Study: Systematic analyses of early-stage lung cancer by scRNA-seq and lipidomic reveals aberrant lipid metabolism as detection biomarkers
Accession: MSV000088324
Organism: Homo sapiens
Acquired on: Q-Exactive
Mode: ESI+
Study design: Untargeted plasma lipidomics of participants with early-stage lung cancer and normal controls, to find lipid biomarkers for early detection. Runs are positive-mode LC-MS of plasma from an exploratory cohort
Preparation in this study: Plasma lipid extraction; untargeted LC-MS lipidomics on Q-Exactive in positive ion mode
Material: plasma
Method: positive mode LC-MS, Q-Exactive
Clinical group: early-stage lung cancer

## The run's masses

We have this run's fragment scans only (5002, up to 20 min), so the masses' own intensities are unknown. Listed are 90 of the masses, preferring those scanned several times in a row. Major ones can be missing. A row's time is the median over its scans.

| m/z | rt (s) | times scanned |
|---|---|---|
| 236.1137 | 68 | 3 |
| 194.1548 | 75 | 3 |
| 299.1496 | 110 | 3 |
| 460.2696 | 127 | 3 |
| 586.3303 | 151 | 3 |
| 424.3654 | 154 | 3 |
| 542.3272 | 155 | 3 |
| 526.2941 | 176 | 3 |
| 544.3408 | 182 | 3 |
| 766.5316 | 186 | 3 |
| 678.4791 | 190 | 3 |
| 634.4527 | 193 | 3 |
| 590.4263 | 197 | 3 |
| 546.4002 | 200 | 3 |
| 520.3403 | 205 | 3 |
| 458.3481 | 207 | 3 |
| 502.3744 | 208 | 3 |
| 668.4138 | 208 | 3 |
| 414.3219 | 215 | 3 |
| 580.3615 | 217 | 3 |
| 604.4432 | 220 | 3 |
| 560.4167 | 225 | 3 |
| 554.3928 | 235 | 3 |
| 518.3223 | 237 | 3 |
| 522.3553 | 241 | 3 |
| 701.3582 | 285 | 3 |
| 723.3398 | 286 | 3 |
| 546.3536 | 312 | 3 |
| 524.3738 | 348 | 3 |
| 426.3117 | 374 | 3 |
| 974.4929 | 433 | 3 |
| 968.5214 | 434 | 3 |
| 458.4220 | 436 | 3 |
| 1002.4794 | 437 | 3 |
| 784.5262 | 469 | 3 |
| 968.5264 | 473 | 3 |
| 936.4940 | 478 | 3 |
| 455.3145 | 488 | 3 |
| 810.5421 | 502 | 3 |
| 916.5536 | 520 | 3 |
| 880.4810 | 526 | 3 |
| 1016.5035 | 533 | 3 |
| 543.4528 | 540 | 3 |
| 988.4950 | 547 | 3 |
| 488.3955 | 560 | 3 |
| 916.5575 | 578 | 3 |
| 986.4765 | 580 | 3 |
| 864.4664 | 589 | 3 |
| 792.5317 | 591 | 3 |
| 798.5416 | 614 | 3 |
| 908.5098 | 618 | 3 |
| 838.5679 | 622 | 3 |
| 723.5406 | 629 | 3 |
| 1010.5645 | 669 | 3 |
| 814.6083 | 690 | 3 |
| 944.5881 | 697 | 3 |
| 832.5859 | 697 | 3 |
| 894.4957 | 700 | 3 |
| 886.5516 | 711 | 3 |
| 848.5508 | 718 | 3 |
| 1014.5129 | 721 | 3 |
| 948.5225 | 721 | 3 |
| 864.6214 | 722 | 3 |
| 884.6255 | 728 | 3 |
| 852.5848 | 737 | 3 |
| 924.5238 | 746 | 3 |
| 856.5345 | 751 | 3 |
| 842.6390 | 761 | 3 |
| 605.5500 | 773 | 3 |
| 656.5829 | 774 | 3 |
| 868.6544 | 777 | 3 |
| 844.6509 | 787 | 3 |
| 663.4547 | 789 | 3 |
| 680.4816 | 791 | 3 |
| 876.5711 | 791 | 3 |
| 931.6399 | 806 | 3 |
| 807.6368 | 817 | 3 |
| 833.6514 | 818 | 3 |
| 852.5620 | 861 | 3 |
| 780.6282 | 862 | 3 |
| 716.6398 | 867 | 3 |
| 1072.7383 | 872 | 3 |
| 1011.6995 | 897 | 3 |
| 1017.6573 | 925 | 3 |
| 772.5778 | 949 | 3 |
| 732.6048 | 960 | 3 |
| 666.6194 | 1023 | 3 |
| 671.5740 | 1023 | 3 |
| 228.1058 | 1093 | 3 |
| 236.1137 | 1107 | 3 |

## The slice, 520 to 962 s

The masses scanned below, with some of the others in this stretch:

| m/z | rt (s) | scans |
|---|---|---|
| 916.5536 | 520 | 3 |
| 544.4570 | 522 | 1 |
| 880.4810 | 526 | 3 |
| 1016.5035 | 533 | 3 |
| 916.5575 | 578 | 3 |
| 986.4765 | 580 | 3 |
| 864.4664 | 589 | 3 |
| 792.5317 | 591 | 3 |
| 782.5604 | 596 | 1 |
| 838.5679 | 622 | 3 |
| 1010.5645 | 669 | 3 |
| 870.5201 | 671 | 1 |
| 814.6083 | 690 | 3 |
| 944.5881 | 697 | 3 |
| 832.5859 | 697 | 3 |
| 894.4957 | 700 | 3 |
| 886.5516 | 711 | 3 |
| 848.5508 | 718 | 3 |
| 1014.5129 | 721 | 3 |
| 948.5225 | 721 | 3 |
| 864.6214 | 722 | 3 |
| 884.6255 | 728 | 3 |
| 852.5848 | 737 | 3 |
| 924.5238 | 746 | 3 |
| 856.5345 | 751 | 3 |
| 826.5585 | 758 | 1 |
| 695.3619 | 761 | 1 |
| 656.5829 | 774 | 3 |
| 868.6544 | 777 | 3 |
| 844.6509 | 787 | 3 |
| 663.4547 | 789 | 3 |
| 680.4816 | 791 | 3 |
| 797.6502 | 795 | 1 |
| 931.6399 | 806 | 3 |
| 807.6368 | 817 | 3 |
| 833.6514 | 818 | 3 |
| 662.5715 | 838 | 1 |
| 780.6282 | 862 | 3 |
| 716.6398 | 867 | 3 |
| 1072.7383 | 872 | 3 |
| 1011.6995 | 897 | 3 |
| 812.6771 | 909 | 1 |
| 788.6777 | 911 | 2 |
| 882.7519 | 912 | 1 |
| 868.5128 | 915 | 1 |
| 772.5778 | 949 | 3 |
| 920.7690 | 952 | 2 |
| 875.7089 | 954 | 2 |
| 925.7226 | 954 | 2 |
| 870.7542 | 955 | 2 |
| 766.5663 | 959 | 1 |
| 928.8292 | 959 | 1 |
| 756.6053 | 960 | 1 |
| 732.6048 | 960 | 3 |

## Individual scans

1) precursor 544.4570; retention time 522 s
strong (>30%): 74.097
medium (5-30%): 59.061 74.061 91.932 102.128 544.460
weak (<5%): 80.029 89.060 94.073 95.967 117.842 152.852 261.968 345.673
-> Ion formula C31H62NO6+; adduct and structure open. Likely class: Glycerolipids. This scan alone may not settle the call.

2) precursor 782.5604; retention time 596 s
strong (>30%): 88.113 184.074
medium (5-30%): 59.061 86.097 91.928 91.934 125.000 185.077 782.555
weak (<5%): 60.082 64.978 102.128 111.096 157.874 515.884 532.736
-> Likely the lipid PC 36:5 (C44H78NO8P, [M+H]+). The selected precursor is its M+2 isotope peak.

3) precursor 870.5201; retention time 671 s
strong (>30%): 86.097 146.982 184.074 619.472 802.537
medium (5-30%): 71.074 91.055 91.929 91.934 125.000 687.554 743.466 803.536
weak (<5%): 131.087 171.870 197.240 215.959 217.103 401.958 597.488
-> By mass alone: 91.055 C7H7+, 86.097 C5H12N+.

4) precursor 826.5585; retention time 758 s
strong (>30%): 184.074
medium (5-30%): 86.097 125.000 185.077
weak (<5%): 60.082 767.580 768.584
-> Ion formula C43H82NNaO10P+; adduct and structure open. This ion alone may not settle the call.
Peak formulas, by exact mass:
86.097 C5H12N+

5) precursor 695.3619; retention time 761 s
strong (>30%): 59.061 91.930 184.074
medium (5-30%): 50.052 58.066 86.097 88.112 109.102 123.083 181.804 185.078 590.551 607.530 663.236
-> By mass alone: 109.102 C8H13+, 88.112 C5H14N+, 86.097 C5H12N+, 59.061 C2H7N2+, 58.066 C3H8N+.

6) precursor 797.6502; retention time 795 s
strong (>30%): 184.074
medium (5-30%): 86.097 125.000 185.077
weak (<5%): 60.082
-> Ion formula C46H90N2O6P+; adduct and structure open. Likely class: Sphingolipids.
Peak formulas, by exact mass:
86.097 C5H12N+
125.000 C2H6O4P+
184.074 C5H15NO4P+

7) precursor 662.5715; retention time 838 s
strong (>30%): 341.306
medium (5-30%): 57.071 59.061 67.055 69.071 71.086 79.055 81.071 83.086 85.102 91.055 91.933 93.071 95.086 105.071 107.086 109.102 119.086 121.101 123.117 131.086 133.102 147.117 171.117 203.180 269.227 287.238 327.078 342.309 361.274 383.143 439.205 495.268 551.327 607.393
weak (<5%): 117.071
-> Tentative: DG 18:0_20:4 (C41H72O5, [M+NH4]+). Belongs to diacylglycerol.
Peak formulas, by exact mass:
91.055 C7H7+
93.071 C7H9+
95.086 C7H11+
105.071 C8H9+
107.086 C8H11+
109.102 C8H13+
117.071 C9H9+
119.086 C9H11+
121.101 C9H13+
123.117 C9H15+
131.086 C10H11+
133.102 C10H13+
147.117 C11H15+
171.117 C13H15+
203.180 C15H23+
269.227 C20H29+
287.238 C20H31O+
341.306 C21H41O3+
361.274 C23H37O3+

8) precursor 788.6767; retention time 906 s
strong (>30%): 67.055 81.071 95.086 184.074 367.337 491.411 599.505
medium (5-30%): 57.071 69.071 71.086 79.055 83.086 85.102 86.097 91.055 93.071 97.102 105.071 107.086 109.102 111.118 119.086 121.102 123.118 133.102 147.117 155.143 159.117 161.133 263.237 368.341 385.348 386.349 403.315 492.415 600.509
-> [M+NH4]+ of TG 46:4, C49H86O6 (rule-based lipid annotation).
Peak formulas, by exact mass:
57.071 C4H9+
67.055 C5H7+
69.071 C5H9+
71.086 C5H11+
79.055 C6H7+
81.071 C6H9+
83.086 C6H11+
85.102 C6H13+
91.055 C7H7+
93.071 C7H9+
95.086 C7H11+
97.102 C7H13+
105.071 C8H9+
107.086 C8H11+
109.102 C8H13+
111.118 C8H15+
119.086 C9H11+
121.102 C9H13+
123.118 C9H15+
133.102 C10H13+
147.117 C11H15+
155.143 C10H19O+
159.117 C12H15+
161.133 C12H17+
263.237 C18H31O+
367.337 C27H43+
385.348 C27H45O+
491.411 C31H55O4+
599.505 C39H67O4+

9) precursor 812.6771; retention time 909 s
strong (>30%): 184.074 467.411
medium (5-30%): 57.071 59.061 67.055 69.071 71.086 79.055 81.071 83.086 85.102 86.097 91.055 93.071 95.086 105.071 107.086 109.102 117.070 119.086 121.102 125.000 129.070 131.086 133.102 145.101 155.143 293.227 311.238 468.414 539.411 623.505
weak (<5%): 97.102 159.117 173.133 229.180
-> Formula only (level 4): ion C51H90NO6+; adduct uncertain.
Peak formulas, by exact mass:
57.071 C4H9+
67.055 C5H7+
69.071 C5H9+
71.086 C5H11+
79.055 C6H7+
81.071 C6H9+
83.086 C6H11+
85.102 C6H13+
86.097 C5H12N+
91.055 C7H7+
93.071 C7H9+
95.086 C7H11+
97.102 C7H13+
105.071 C8H9+
107.086 C8H11+
109.102 C8H13+
117.070 C9H9+
119.086 C9H11+
121.102 C9H13+
129.070 C10H9+
131.086 C10H11+
133.102 C10H13+
145.101 C11H13+
155.143 C10H19O+
159.117 C12H15+
173.133 C13H17+
229.180 C13H25O3+
293.227 C22H29+
311.238 C22H31O+
467.411 C29H55O4+
539.411 C35H55O4+
623.505 C41H67O4+

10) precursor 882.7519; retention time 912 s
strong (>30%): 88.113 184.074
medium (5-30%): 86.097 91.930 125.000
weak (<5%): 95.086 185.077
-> By mass alone: 88.113 C5H14N+, 86.097 C5H12N+.

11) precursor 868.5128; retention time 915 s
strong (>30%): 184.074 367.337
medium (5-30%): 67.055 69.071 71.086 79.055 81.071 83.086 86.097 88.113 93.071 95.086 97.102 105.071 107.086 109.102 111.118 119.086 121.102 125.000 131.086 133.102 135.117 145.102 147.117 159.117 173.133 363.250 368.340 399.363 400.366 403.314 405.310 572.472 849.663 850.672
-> By mass alone: 147.117 C11H15+, 145.102 C11H13+, 135.117 C10H15+, 133.102 C10H13+, 131.086 C10H11+, 121.102 C9H13+, 119.086 C9H11+, 111.118 C8H15+, 109.102 C8H13+, 107.086 C8H11+, 105.071 C8H9+, 97.102 C7H13+, 95.086 C7H11+, 93.071 C7H9+, 88.113 C5H14N+, 86.097 C5H12N+, 83.086 C6H11+, 81.071 C6H9+, 79.055 C6H7+, 71.086 C5H11+, 69.071 C5H9+, 67.055 C5H7+.

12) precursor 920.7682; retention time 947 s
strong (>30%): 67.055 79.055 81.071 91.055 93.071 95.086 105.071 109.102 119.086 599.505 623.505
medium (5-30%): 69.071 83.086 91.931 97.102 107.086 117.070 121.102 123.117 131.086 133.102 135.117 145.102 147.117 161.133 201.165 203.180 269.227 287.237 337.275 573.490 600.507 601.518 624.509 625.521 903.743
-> Ion formula C59H102NO6+; adduct and structure open. Likely class: Glycerolipids.
Peak formulas, by exact mass:
67.055 C5H7+
69.071 C5H9+
79.055 C6H7+
81.071 C6H9+
83.086 C6H11+
91.055 C7H7+
93.071 C7H9+
95.086 C7H11+
97.102 C7H13+
105.071 C8H9+
107.086 C8H11+
109.102 C8H13+
117.070 C9H9+
119.086 C9H11+
121.102 C9H13+
123.117 C9H15+
131.086 C10H11+
133.102 C10H13+
135.117 C10H15+
145.102 C11H13+
147.117 C11H15+
161.133 C12H17+
201.165 C15H21+
203.180 C15H23+
269.227 C20H29+
287.237 C20H31O+
337.275 C21H37O3+
573.490 C37H65O4+
599.505 C39H67O4+
601.518 C39H69O4+
623.505 C41H67O4+
625.521 C41H69O4+
903.743 C59H99O6+ (NH3 lost)

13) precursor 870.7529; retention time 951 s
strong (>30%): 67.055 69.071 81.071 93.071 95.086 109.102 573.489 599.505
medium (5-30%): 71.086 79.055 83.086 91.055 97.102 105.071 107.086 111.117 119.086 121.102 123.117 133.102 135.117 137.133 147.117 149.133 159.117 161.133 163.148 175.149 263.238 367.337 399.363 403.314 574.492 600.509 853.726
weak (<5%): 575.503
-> [M+NH4]+ of TG 52:5, C55H96O6 (rule-based lipid annotation). Sum composition; the individual chains are not resolved.
Peak formulas, by exact mass:
67.055 C5H7+
69.071 C5H9+
71.086 C5H11+
79.055 C6H7+
81.071 C6H9+
83.086 C6H11+
91.055 C7H7+
93.071 C7H9+
95.086 C7H11+
97.102 C7H13+
105.071 C8H9+
107.086 C8H11+
109.102 C8H13+
111.117 C8H15+
119.086 C9H11+
121.102 C9H13+
123.117 C9H15+
133.102 C10H13+
135.117 C10H15+
137.133 C10H17+
147.117 C11H15+
149.133 C11H17+
159.117 C12H15+
161.133 C12H17+
163.148 C12H19+
175.149 C13H19+
263.238 C18H31O+
367.337 C27H43+
399.363 C28H47O+
573.489 C37H65O4+
575.503 C37H67O4+
599.505 C39H67O4+

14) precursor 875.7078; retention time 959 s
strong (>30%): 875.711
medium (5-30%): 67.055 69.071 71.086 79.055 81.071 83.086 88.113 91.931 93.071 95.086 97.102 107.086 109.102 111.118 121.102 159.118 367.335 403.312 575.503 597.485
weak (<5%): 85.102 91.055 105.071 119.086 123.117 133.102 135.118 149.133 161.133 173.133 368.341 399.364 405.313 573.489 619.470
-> Appears at about the same time as scan 13, and the two masses fit one molecule, C55H96O6, as [M+NH4]+ there and [M+Na]+ here. So this ion is probably C55H96NaO6+.
Peak formulas, by exact mass:
67.055 C5H7+
69.071 C5H9+
71.086 C5H11+
79.055 C6H7+
81.071 C6H9+
83.086 C6H11+
85.102 C6H13+
91.055 C7H7+
93.071 C7H9+
95.086 C7H11+
97.102 C7H13+
105.071 C8H9+
107.086 C8H11+
109.102 C8H13+
111.118 C8H15+
119.086 C9H11+
121.102 C9H13+
123.117 C9H15+
133.102 C10H13+
135.118 C10H15+
149.133 C11H17+
159.118 C12H15+
161.133 C12H17+
173.133 C13H17+
405.313 C27H42NaO+
597.485 C37H66NaO4+
619.470 C39H64NaO4+
875.711 C55H96NaO6+ (precursor)

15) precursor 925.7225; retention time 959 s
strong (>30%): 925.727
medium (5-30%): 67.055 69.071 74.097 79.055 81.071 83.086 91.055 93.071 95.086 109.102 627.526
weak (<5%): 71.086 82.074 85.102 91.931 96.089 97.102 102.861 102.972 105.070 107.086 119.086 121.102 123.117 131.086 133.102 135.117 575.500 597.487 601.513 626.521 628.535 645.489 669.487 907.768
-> Tentative composition C59H98NaO6+.
Peak formulas, by exact mass:
67.055 C5H7+
69.071 C5H9+
71.086 C5H11+
79.055 C6H7+
81.071 C6H9+
83.086 C6H11+
85.102 C6H13+
91.055 C7H7+
93.071 C7H9+
95.086 C7H11+
97.102 C7H13+
105.070 C8H9+
107.086 C8H11+
109.102 C8H13+
119.086 C9H11+
121.102 C9H13+
123.117 C9H15+
131.086 C10H11+
133.102 C10H13+
135.117 C10H15+
669.487 C43H66NaO4+
925.727 C59H98NaO6+ (precursor)

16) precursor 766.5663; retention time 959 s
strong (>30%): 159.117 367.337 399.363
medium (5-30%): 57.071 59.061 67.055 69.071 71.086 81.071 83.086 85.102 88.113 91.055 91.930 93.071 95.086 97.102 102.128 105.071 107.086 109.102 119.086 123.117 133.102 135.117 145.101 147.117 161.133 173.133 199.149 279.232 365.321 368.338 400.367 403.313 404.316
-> By mass alone: 161.133 C12H17+, 147.117 C11H15+, 133.102 C10H13+, 123.117 C9H15+, 119.086 C9H11+, 109.102 C8H13+, 107.086 C8H11+, 105.071 C8H9+, 102.128 C6H16N+, 97.102 C7H13+, 95.086 C7H11+, 93.071 C7H9+, 91.055 C7H7+, 88.113 C5H14N+, 85.102 C6H13+, 83.086 C6H11+, 81.071 C6H9+, 71.086 C5H11+, 69.071 C5H9+, 67.055 C5H7+, 59.061 C2H7N2+, 57.071 C4H9+.

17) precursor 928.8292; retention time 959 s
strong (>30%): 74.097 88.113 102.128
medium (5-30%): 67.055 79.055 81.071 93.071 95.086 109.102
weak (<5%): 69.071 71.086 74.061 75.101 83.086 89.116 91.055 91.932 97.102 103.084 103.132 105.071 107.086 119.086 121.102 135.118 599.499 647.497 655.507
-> Tentative composition C59H110NO6+.
Peak formulas, by exact mass:
67.055 C5H7+
69.071 C5H9+
79.055 C6H7+
81.071 C6H9+
93.071 C7H9+
95.086 C7H11+
109.102 C8H13+

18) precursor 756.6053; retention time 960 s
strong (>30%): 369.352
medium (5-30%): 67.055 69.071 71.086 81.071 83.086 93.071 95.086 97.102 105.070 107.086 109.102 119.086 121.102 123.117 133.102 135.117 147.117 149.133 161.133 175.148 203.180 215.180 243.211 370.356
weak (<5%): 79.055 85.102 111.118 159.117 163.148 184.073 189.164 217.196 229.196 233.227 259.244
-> By mass alone: 135.117 C10H15+, 133.102 C10H13+, 123.117 C9H15+, 121.102 C9H13+, 119.086 C9H11+, 109.102 C8H13+, 107.086 C8H11+, 105.070 C8H9+, 97.102 C7H13+, 95.086 C7H11+, 93.071 C7H9+, 83.086 C6H11+, 81.071 C6H9+, 71.086 C5H11+, 69.071 C5H9+, 67.055 C5H7+.

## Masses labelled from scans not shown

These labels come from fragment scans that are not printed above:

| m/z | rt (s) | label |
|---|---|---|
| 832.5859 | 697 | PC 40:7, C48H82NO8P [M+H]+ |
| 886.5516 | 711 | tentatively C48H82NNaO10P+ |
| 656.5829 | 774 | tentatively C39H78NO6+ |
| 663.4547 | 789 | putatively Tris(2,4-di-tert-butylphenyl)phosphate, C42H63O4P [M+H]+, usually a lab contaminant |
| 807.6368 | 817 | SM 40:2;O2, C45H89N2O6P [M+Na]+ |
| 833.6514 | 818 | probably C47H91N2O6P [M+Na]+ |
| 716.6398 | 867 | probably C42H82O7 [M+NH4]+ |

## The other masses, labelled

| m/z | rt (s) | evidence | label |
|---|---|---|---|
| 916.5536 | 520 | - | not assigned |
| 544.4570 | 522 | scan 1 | probably C31H62NO6+ |
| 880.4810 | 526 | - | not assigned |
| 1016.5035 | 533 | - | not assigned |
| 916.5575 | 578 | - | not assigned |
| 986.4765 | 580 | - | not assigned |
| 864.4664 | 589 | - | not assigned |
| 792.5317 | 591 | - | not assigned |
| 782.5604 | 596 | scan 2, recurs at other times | perhaps an isotope peak of C44H79NO8P+ (perhaps background, or a peak's tail) |
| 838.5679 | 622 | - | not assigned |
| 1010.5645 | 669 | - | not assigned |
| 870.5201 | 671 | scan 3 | not assigned |
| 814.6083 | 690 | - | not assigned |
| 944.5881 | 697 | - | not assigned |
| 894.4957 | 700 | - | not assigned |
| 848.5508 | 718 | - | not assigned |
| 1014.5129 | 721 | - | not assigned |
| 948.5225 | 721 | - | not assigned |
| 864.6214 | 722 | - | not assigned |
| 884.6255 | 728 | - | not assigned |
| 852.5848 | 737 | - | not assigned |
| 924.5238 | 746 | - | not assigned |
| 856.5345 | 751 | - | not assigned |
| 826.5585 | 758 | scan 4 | probably C43H82NNaO10P+ |
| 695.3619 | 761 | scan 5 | not assigned |
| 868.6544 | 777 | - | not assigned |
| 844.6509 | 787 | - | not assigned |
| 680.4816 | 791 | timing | probably [M+NH4]+ of the molecule that gives 663.4547 (putatively Tris(2,4-di-tert-butylphenyl)phosphate), usually a lab contaminant |
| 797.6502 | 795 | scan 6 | C46H90N2O6P+ |
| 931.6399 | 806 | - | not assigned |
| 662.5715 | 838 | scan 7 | tentatively DG 18:0_20:4 or an isomer, C41H72O5 [M+NH4]+ |
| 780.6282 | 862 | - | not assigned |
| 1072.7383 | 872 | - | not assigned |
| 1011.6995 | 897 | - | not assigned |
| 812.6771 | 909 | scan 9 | C51H90NO6+ |
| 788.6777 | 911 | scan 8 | TG 46:4, C49H86O6 [M+NH4]+ |
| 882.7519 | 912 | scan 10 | not assigned |
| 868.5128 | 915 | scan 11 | not assigned |
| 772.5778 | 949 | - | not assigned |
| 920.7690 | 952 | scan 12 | C59H102NO6+ |
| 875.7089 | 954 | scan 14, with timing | probably [M+Na]+ of the molecule that gives 870.7542 (TG 52:5) |
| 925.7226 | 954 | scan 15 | tentatively C59H98NaO6+ |
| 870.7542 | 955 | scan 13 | TG 52:5, C55H96O6 [M+NH4]+ |
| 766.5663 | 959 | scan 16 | not assigned |
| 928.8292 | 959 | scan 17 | tentatively C59H110NO6+ |
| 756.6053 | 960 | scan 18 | not assigned |
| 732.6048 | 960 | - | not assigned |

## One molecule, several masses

- At 789 s, 2 masses probably come from one molecule, putatively Tris(2,4-di-tert-butylphenyl)phosphate (C42H63O4P), usually a lab contaminant: 663.4547 [M+H]+ and 680.4816 [M+NH4]+.
- At 955 s, 2 masses probably come from one molecule, TG 52:5 (C55H96O6): 870.7542 [M+NH4]+ and 875.7089 [M+Na]+.